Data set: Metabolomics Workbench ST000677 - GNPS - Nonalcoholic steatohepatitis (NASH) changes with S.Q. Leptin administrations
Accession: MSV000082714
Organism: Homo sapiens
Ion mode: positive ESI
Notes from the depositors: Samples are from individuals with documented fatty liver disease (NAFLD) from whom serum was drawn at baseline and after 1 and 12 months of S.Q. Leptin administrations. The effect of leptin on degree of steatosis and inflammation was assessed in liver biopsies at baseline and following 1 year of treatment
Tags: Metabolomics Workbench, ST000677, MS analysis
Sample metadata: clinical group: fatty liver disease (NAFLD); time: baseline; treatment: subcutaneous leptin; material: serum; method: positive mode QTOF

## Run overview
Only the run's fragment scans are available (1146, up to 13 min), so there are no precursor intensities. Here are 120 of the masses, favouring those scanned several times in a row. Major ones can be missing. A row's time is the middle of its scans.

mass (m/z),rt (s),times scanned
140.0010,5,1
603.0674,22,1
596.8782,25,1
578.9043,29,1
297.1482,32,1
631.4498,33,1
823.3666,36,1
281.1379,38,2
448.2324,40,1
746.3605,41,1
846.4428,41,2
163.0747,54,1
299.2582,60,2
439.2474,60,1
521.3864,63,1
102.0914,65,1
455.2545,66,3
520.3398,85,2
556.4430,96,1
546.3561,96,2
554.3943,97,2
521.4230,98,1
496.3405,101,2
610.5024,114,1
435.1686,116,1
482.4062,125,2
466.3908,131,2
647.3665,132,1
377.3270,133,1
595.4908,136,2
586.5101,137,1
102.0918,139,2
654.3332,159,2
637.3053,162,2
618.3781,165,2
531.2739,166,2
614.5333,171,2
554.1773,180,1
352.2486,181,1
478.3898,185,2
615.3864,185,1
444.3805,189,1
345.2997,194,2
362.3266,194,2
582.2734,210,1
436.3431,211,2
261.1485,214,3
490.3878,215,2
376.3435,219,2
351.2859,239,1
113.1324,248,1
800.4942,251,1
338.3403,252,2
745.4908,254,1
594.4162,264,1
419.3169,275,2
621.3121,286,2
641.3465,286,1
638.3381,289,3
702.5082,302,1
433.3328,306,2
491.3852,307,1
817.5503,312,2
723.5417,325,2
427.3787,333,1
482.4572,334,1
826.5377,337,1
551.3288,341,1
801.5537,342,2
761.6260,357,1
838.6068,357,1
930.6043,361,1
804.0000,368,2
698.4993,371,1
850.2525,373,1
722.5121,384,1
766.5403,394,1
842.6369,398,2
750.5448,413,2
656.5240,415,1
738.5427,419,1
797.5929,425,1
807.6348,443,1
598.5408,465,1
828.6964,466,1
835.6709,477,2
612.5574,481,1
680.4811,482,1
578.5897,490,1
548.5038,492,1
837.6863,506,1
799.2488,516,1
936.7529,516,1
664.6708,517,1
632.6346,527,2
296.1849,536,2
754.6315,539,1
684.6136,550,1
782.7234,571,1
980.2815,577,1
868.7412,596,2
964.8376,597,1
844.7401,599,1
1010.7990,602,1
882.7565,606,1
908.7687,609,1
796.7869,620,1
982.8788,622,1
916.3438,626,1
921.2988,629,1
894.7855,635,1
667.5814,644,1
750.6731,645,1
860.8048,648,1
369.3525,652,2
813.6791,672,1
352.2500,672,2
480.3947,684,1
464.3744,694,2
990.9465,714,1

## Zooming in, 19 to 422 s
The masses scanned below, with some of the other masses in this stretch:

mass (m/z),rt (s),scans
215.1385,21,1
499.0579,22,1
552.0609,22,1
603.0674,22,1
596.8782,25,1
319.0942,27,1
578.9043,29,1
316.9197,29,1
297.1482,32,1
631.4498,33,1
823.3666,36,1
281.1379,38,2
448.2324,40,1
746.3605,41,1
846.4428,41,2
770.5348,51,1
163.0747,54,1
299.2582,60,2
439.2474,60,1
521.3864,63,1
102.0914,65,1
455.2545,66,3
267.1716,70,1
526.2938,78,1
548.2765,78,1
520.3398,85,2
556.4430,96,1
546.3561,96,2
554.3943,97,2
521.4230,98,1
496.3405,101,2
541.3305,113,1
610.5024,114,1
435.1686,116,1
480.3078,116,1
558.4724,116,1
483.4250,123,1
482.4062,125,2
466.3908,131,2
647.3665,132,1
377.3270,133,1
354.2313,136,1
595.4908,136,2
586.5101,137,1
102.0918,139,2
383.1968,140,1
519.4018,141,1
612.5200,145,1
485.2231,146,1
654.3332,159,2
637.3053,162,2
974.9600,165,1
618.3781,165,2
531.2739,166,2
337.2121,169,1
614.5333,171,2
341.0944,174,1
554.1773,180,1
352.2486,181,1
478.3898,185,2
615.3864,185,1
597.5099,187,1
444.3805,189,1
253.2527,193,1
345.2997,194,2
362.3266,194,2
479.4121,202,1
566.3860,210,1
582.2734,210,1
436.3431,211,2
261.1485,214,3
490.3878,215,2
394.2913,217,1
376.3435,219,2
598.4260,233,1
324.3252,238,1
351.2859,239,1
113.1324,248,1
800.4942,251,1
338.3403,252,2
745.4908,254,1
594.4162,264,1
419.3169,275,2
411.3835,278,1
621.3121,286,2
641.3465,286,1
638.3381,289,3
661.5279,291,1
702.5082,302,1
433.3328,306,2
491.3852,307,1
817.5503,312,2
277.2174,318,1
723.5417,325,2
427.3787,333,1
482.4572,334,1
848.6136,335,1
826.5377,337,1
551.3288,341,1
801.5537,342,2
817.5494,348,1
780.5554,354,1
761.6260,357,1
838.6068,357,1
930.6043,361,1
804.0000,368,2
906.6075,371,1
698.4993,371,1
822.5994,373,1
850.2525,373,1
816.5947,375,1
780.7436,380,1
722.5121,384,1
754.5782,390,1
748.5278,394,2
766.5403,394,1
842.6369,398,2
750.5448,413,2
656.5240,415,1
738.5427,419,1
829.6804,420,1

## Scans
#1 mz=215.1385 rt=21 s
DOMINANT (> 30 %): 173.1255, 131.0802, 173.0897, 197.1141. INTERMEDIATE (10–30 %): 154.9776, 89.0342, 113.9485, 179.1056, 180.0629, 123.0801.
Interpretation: Best ion formula, uncertain: C10H19N2O3+. This spectrum alone may not be enough to confirm it.

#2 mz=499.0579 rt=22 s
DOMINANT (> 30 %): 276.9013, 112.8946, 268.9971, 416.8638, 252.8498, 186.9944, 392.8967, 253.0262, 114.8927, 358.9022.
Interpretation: Reads as inorganic or metal-containing ion.

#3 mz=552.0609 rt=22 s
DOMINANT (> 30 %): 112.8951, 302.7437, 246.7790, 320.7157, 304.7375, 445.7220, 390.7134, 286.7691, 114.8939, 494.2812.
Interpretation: Reads as inorganic or metal-containing ion.

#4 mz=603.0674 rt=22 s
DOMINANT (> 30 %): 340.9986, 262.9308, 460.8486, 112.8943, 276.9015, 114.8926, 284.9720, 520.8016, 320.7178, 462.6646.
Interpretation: Reads as inorganic or metal-containing ion.

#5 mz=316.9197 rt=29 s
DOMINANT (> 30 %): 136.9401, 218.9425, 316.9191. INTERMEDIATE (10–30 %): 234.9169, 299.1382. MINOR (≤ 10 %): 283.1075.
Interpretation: Probably not a sample metabolite as such: salt cluster ion, C4H9O8PNaK2+.

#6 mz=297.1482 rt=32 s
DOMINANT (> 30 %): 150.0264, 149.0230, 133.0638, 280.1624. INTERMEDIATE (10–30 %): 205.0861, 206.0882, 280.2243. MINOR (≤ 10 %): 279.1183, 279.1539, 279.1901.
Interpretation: Candidate ion formulas, none certain: C11H25N2O5S+, score 0.28. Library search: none.

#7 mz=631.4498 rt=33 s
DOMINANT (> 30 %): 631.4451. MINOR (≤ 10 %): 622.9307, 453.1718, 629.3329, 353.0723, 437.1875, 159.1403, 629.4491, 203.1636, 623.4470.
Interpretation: No confident formula. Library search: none.

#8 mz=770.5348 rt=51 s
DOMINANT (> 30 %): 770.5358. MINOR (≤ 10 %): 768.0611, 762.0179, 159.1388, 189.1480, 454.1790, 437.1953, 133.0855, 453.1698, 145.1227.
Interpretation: Best ion formula, uncertain: C42H77NO9P+.

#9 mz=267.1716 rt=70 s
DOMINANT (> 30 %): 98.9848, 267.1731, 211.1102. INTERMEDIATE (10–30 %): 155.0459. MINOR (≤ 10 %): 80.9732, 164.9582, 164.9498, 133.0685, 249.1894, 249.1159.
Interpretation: [M+H]+ of C12H27O4P: Tributyl phosphate, CCCCOP(=O)(OCCCC)OCCCC. Class: Organic phosphoric acids and derivatives.
Peak formulas, by exact mass: 80.9732 H2O3P+; 98.9848 H4O4P+; 155.0459 C4H12O4P+; 211.1102 C8H20O4P+ from *OP(=O)(OCCCC)OCCCC; 267.1731 C12H28O4P+ precursor
Structure candidates for C12H27O4P [M+H]+, most likely first: Tributyl phosphate, CCCCOP(=O)(OCCCC)OCCCC (0.91); not listed (0.09)

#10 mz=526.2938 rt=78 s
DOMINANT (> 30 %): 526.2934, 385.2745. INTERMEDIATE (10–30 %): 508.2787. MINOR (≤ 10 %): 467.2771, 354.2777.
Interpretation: lysophosphatidylethanolamine; LPE 22:6; C27H44NO7P; [M+H]+. The chain is known only by its carbons and double bonds.
Peak formulas, by exact mass: 385.2745 C25H37O3+; 467.2771 C25H42NO5P+•; 508.2787 C27H43NO6P+; 526.2934 C27H45NO7P+ precursor

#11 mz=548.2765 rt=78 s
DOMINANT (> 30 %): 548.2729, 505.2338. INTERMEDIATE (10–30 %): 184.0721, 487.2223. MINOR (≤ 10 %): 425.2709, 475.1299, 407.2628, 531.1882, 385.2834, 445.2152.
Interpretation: Comes out with scan 10, and the two masses fit one molecule, C27H44NO7P, as [M+H]+ there and [M+Na]+ here. So this ion is probably C27H44NNaO7P+.
Peak formulas, by exact mass: 425.2709 C23H40NO4P+•; 445.2152 C25H34O5P+; 487.2223 C25H37NaO6P+; 505.2338 C25H39NaO7P+; 548.2729 C27H44NNaO7P+ precursor

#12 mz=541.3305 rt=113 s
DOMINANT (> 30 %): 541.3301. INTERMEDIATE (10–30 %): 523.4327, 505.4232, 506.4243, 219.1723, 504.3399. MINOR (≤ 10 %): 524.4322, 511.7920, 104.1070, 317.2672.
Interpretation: Small ions: 104.1070 C5H14NO+. Commonly read as 104.1070 (choline), though other structures fit. No confident formula. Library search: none.

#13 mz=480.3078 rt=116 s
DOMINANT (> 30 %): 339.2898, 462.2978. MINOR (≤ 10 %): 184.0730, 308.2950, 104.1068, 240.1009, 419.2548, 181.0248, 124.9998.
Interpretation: Composition C23H47NO7P+; not identified further. Class: Glycerophospholipids.
Peak formulas, by exact mass: 104.1068 C5H14NO+; 124.9998 C2H6O4P+; 181.0248 C5H10O5P+; 184.0730 C5H15NO4P+; 308.2950 C20H38NO+; 339.2898 C21H39O3+; 419.2548 C21H40O6P+; 462.2978 C23H45NO6P+

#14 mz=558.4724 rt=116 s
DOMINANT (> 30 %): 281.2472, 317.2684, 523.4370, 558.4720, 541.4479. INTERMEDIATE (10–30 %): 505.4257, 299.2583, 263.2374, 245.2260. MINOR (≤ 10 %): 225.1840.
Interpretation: Best ion formula, uncertain: C32H64NO6+.
Peak formulas, by exact mass: 225.1840 C14H25O2+; 245.2260 C18H29+; 263.2374 C18H31O+; 281.2472 C18H33O2+; 299.2583 C18H35O3+; 317.2684 C18H37O4+; 505.4257 C32H57O4+; 523.4370 C32H59O5+; 541.4479 C32H61O6+; 558.4720 C32H64NO6+ precursor

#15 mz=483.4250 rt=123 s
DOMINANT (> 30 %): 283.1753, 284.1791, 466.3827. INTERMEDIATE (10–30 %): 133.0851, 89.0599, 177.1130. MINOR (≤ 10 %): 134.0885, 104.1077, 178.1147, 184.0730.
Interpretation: Small ions: 104.1077 C5H14NO+, 89.0599 C4H9O2+. Commonly read as 89.0599 (polyethylene glycol unit), though other structures fit. No confident formula. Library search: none.

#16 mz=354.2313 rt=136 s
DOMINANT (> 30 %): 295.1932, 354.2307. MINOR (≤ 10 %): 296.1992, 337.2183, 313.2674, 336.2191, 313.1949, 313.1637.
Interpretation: Candidate ion formulas, none certain: C16H36NO5S+, score 0.33; C18H33N3O2P+, score 0.13. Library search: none.

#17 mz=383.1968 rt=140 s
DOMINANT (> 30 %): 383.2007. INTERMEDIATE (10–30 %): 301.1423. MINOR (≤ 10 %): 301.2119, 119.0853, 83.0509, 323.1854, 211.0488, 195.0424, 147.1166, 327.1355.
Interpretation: Small ions: 147.1166 C11H15+, 119.0853 C9H11+. No confident formula. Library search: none.

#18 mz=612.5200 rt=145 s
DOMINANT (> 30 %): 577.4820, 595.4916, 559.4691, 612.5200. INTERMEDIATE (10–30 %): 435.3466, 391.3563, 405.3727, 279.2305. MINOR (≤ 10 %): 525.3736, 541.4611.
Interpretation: Likely formula C36H66O6 ([M+NH4]+, ion C36H70NO6+).
Peak formulas, by exact mass: 279.2305 C18H31O2+; 391.3563 C26H47O2+; 405.3727 C27H49O2+; 541.4611 C36H61O3+; 559.4691 C36H63O4+; 577.4820 C36H65O5+; 595.4916 C36H67O6+; 612.5200 C36H70NO6+ precursor

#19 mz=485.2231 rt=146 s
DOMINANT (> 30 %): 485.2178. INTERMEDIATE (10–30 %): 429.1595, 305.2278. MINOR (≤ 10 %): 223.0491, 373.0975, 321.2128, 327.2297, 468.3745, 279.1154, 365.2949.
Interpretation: Precursor loses C4H8 to 429.1595. No confident formula. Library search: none.

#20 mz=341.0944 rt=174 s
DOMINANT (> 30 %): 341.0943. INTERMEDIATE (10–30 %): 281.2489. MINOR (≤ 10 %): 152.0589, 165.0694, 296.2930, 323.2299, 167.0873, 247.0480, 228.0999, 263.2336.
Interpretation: Best ion formula, uncertain: C19H18O4P+.

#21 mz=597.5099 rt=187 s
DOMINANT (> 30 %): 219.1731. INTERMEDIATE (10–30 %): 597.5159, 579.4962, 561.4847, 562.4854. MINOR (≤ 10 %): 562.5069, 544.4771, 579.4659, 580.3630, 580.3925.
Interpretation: Likely formula C18H34O3 ([2M+H]+, ion C36H69O6+). Another ion of the same compound would help confirm this.
Peak formulas, by exact mass: 219.1731 C15H23O+; 561.4847 C36H65O4+; 579.4962 C36H67O5+

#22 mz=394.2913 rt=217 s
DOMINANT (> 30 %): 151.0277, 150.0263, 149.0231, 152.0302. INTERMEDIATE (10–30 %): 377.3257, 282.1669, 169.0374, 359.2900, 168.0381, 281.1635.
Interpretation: No confident formula. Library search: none.

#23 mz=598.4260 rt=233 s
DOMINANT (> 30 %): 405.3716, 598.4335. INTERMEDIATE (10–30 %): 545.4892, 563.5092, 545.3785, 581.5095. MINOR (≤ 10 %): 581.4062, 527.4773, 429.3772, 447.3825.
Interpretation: Candidate ion formulas, none certain: C40H56NO3+, score 0.25. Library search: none.

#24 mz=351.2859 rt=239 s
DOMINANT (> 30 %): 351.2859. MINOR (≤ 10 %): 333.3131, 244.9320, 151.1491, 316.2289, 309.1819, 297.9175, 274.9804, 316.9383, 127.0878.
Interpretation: No confident formula. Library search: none.

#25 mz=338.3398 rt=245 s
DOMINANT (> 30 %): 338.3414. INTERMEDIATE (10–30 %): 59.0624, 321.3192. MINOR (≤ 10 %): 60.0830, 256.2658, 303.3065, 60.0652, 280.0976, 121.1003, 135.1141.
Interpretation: Small ions: 121.1003 C9H13+. No confident formula. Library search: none.

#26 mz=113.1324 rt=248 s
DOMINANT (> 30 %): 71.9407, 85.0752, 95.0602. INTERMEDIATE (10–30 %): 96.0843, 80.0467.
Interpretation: No confident formula. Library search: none.

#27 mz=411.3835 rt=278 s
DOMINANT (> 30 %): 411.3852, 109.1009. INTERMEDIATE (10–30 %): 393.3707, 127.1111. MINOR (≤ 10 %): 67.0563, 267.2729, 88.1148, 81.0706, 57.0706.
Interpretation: Composition C26H51O3+; not identified further. Class: Fatty Acyls.
Peak formulas, by exact mass: 81.0706 C6H9+; 109.1009 C8H13+; 127.1111 C8H15O+; 393.3707 C26H49O2+; 411.3852 C26H51O3+ precursor

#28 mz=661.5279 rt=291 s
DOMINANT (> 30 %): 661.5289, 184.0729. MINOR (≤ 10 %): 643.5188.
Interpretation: Likely formula C36H73N2O6P ([M+H]+, ion C36H74N2O6P+). Class: Sphingolipids.
Peak formulas, by exact mass: 184.0729 C5H15NO4P+; 661.5289 C36H74N2O6P+ precursor

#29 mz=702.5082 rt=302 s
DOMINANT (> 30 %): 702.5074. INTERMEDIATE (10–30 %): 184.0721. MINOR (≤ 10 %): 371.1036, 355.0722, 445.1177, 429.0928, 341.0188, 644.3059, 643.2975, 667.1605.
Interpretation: Level 3: PC 30:2 | C38H72NO8P | [M+H]+.
Peak formulas, by exact mass: 184.0721 C5H15NO4P+; 702.5074 C38H73NO8P+ precursor

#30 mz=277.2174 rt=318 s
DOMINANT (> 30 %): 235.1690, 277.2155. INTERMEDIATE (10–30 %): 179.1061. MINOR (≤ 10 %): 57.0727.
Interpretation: Likely formula C18H28O2 ([M+H]+, ion C18H29O2+).
Peak formulas, by exact mass: 179.1061 C11H15O2+; 235.1690 C15H23O2+; 277.2155 C18H29O2+ precursor

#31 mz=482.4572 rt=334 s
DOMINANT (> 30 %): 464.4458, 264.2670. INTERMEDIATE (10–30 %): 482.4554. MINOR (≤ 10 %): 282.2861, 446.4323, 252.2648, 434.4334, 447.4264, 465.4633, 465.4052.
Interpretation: Tentatively the lipid Cer 30:1;O2 (C30H59NO3, [M+H]+). This scan alone may not settle the call.
Peak formulas, by exact mass: 264.2670 C18H34N+; 434.4334 C29H56NO+; 464.4458 C30H58NO2+; 482.4554 C30H60NO3+ precursor

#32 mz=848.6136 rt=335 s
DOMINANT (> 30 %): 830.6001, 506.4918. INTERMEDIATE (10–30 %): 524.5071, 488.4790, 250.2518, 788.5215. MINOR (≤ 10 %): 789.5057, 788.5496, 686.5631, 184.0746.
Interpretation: Likely formula C45H85NO13 ([M+H]+, ion C45H86NO13+). Class: Sphingolipids.
Peak formulas, by exact mass: 250.2518 C17H32N+; 506.4918 C33H64NO2+; 788.5496 C42H78NO12+; 830.6001 C45H84NO12+

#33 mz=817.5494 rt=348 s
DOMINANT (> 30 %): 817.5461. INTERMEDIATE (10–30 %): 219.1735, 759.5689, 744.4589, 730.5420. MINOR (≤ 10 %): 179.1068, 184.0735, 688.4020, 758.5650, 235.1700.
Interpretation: Composition C48H73N4O7+; not identified further. Class: Benzene and substituted derivatives.
Peak formulas, by exact mass: 179.1068 C11H15O2+; 219.1735 C15H23O+; 235.1700 C15H23O2+; 730.5420 C47H72NO5+; 744.4589 C44H62N3O7+; 817.5461 C48H73N4O7+ precursor
Structure candidates for C48H69N3O7 [M+NH4]+, most likely first: CC(C)(C)c1cc(Cn2c(=O)n(Cc3cc(C(C)(C)C)c(O)c(C(C)(C)C)c3)c(=O)n(Cc3cc(C(C)(C)C)c(O)c(C(C)(C)CO)c3)c2=O)cc(C(C)(C)C)c1O (in silico) (0.08); CC(C)(C)c1cc(Cn2c(=O)n(Cc3cc(C(C)(C)C)c(O)c(C(C)(C)C)c3)c(=O)n(Cc3cc(C(C)(C)C)c(O)c(C(C)(C)C)c3O)c2=O)cc(C(C)(C)C)c1O (in silico) (0.06); not listed (0.86)

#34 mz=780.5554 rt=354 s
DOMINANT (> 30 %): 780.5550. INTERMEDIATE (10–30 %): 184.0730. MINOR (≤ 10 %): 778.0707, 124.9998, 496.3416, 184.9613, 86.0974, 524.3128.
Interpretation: PC 36:5, C44H78NO8P, [M+H]+; phosphatidylcholine by its class-specific fragments.
Peak formulas, by exact mass: 124.9998 C2H6O4P+; 184.0730 C5H15NO4P+; 496.3416 C24H51NO7P+; 780.5550 C44H79NO8P+ precursor

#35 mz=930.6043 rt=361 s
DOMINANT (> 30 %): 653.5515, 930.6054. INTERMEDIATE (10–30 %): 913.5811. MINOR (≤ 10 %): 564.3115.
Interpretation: Lipid: PI 40:5 (C49H85O13P, [M+NH4]+).
Peak formulas, by exact mass: 653.5515 C43H73O4+; 913.5811 C49H86O13P+; 930.6054 C49H89NO13P+ precursor

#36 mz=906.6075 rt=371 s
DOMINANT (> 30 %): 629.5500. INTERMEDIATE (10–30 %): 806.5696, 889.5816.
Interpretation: Composition C47H89NO13P+; not identified further. Class: Glycerophospholipids.
Peak formulas, by exact mass: 629.5500 C41H73O4+; 889.5816 C47H86O13P+

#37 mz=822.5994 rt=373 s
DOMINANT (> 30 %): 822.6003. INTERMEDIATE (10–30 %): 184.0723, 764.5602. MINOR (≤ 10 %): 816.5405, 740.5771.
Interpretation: Likely formula C47H84NO8P ([M+H]+, ion C47H85NO8P+).
Peak formulas, by exact mass: 184.0723 C5H15NO4P+; 740.5771 C46H79NO4P+; 764.5602 C44H79NO7P+; 822.6003 C47H85NO8P+ precursor

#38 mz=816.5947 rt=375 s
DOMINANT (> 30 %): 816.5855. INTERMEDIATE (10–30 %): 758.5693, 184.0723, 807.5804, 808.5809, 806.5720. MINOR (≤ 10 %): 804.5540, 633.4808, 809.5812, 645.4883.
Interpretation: Level 3: PC O-40:8 | C48H82NO7P | [M+H]+. Sum composition; the individual chains are not resolved.
Peak formulas, by exact mass: 184.0723 C5H15NO4P+; 816.5855 C48H83NO7P+ precursor

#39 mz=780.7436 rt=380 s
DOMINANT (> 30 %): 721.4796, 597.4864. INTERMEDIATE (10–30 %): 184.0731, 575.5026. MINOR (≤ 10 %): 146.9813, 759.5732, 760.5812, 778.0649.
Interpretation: Best ion formula, uncertain: C49H98NO5+.

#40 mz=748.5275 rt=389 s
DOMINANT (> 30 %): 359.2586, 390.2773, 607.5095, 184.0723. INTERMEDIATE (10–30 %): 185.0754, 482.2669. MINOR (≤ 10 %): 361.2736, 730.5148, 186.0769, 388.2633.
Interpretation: Composition C43H75NO7P+; not identified further. Class: Glycerophospholipids.
Peak formulas, by exact mass: 184.0723 C5H15NO4P+; 359.2586 C23H35O3+; 361.2736 C23H37O3+; 388.2633 C27H34NO+; 482.2669 C25H41NO6P+; 607.5095 C41H67O3+; 730.5148 C43H73NO6P+

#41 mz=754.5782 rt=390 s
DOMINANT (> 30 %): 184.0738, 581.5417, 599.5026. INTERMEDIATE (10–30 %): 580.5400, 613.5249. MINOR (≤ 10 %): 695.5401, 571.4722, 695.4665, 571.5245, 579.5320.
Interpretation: Best ion formula, uncertain: C43H81NO7P+.
Peak formulas, by exact mass: 184.0738 C5H15NO4P+; 571.4722 C37H63O4+; 571.5245 C42H67+; 579.5320 C37H71O4+; 599.5026 C39H67O4+; 695.5401 C41H76O6P+

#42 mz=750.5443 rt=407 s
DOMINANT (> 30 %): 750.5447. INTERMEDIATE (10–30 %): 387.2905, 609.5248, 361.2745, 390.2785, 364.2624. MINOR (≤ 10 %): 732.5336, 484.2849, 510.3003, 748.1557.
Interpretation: Likely formula C43H76NO7P ([M+H]+, ion C43H77NO7P+). Class: Glycerophospholipids.
Peak formulas, by exact mass: 361.2745 C23H37O3+; 387.2905 C25H39O3+; 510.3003 C27H45NO6P+; 609.5248 C41H69O3+; 732.5336 C43H75NO6P+; 750.5447 C43H77NO7P+ precursor

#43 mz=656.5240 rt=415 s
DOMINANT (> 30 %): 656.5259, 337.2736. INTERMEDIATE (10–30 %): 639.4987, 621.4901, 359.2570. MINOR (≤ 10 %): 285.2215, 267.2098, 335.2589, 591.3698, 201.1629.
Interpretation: Fragments are those of a diacylglycerol. Mass fits DG 18:2_20:5, C41H66O5, as [M+NH4]+. Chain lengths come from the fragments; sn-positions and double-bond positions are open.
Peak formulas, by exact mass: 201.1629 C15H21+; 267.2098 C20H27+; 285.2215 C20H29O+; 335.2589 C21H35O3+; 337.2736 C21H37O3+; 359.2570 C23H35O3+; 621.4901 C41H65O4+; 639.4987 C41H67O5+; 656.5259 C41H70NO5+ precursor

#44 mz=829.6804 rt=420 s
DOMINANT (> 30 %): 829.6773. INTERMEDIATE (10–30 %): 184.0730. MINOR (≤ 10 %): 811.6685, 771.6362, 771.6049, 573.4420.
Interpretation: Likely formula C47H93N2O7P ([M+H]+, ion C47H94N2O7P+). This scan alone may not settle the call.
Peak formulas, by exact mass: 184.0730 C5H15NO4P+; 811.6685 C47H92N2O6P+; 829.6773 C47H94N2O7P+ precursor

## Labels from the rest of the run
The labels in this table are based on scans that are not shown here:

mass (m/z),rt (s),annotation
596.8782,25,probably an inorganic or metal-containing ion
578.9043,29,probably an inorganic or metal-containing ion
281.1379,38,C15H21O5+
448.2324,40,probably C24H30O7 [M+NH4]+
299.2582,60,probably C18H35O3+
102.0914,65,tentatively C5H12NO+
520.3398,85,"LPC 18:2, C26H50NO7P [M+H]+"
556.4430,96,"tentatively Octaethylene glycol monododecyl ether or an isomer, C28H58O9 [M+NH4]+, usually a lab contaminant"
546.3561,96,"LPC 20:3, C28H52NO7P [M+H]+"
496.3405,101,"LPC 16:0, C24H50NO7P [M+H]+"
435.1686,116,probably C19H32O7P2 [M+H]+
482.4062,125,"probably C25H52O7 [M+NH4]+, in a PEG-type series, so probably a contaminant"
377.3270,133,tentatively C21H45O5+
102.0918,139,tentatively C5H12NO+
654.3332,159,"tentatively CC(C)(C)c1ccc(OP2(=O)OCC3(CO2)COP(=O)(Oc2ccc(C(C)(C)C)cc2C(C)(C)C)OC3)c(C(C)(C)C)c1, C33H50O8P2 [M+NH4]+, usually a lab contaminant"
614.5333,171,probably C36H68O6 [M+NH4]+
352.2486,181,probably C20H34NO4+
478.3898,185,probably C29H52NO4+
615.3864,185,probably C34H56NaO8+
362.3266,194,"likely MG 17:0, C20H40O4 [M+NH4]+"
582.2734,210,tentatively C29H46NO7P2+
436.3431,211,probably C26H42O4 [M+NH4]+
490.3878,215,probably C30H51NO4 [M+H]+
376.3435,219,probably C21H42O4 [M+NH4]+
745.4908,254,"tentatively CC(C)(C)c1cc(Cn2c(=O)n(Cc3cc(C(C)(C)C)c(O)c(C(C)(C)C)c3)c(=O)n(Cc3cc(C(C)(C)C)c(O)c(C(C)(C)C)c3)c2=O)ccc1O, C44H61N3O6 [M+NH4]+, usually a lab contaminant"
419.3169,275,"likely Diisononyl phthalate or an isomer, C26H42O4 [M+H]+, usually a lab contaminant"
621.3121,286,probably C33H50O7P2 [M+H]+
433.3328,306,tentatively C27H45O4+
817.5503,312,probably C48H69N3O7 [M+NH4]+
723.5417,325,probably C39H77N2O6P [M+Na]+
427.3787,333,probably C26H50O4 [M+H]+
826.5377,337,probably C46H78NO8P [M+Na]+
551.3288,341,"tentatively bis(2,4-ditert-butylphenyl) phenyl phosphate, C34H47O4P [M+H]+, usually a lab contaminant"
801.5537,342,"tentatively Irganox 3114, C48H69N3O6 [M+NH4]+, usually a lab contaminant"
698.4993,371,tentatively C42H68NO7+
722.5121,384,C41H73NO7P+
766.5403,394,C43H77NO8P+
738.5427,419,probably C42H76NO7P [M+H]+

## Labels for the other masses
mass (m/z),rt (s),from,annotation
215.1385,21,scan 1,tentatively C10H19N2O3+
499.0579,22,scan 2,probably an inorganic or metal-containing ion
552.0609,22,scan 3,probably an inorganic or metal-containing ion
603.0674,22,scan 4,probably an inorganic or metal-containing ion
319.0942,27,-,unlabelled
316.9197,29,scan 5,probably a salt cluster ion
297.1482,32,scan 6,unlabelled
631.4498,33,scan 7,unlabelled
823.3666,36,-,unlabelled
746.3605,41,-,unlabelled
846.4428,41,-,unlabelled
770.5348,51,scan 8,tentatively C42H77NO9P+
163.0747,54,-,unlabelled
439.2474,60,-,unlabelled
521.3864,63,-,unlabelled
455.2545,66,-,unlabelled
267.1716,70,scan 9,"Tributyl phosphate, C12H27O4P [M+H]+, usually a lab contaminant"
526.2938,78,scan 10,"LPE 22:6, C27H44NO7P [M+H]+"
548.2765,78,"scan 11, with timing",probably [M+Na]+ of the molecule that gives 526.2938 (LPE 22:6)
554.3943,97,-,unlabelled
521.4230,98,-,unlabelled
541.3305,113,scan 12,unlabelled
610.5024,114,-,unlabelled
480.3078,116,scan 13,C23H47NO7P+
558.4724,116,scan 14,tentatively C32H64NO6+
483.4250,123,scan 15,unlabelled
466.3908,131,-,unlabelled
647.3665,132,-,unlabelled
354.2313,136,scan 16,unlabelled
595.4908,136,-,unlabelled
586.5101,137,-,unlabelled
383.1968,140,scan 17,unlabelled
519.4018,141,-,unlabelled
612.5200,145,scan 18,probably C36H66O6 [M+NH4]+
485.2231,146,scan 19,unlabelled
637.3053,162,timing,"probably [M+H]+ of the molecule that gives 654.3332 (C33H50O8P2), usually a lab contaminant"
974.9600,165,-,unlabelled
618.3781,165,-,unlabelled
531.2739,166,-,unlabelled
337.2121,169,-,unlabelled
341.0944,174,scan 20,tentatively C19H18O4P+
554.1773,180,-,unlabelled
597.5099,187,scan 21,probably C18H34O3 [2M+H]+
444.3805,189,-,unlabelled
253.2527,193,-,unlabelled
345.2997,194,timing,probably [M+H]+ of the molecule that gives 362.3266 (likely MG 17:0)
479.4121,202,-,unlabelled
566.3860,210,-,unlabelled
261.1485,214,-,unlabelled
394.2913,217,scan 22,unlabelled
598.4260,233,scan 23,unlabelled
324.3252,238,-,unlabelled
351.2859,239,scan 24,unlabelled
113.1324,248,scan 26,unlabelled
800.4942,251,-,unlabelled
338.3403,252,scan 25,unlabelled
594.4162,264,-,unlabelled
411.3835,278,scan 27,C26H51O3+
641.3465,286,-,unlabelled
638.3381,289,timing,probably [M+NH4]+ of the molecule that gives 621.3121 (C33H50O7P2)
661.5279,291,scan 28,probably C36H73N2O6P [M+H]+
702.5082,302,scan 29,"PC 30:2, C38H72NO8P [M+H]+"
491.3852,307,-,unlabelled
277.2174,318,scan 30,probably C18H28O2 [M+H]+
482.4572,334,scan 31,"tentatively Cer 30:1;O2, C30H59NO3 [M+H]+"
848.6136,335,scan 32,probably C45H85NO13 [M+H]+
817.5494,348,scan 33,C48H73N4O7+
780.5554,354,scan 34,"PC 36:5, C44H78NO8P [M+H]+"
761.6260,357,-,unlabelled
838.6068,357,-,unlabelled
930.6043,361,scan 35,"PI 40:5, C49H85O13P [M+NH4]+"
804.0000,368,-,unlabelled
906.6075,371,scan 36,C47H89NO13P+
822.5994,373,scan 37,probably C47H84NO8P [M+H]+
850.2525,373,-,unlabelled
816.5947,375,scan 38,"PC O-40:8, C48H82NO7P [M+H]+"
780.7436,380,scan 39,tentatively C49H98NO5+
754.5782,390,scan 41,tentatively C43H81NO7P+
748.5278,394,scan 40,C43H75NO7P+
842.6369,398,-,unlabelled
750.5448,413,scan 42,probably C43H76NO7P [M+H]+
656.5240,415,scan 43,"DG 18:2_20:5, C41H66O5 [M+NH4]+"
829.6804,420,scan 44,probably C47H93N2O7P [M+H]+

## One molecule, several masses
- At 78 s, 2 masses probably come from one molecule, LPE 22:6 (C27H44NO7P): 526.2938 [M+H]+ and 548.2765 [M+Na]+.
- At 159 s, 2 masses probably come from one molecule, tentatively CC(C)(C)c1ccc(OP2(=O)OCC3(CO2)COP(=O)(Oc2ccc(C(C)(C)C)cc2C(C)(C)C)OC3)c(C(C)(C)C)c1 (C33H50O8P2), usually a lab contaminant: 654.3332 [M+NH4]+ and 637.3053 [M+H]+.
- At 194 s, 2 masses probably come from one molecule, likely MG 17:0 (C20H40O4): 362.3266 [M+NH4]+ and 345.2997 [M+H]+.
- At 286 s, 2 masses probably come from one molecule, C33H50O7P2: 621.3121 [M+H]+ and 638.3381 [M+NH4]+.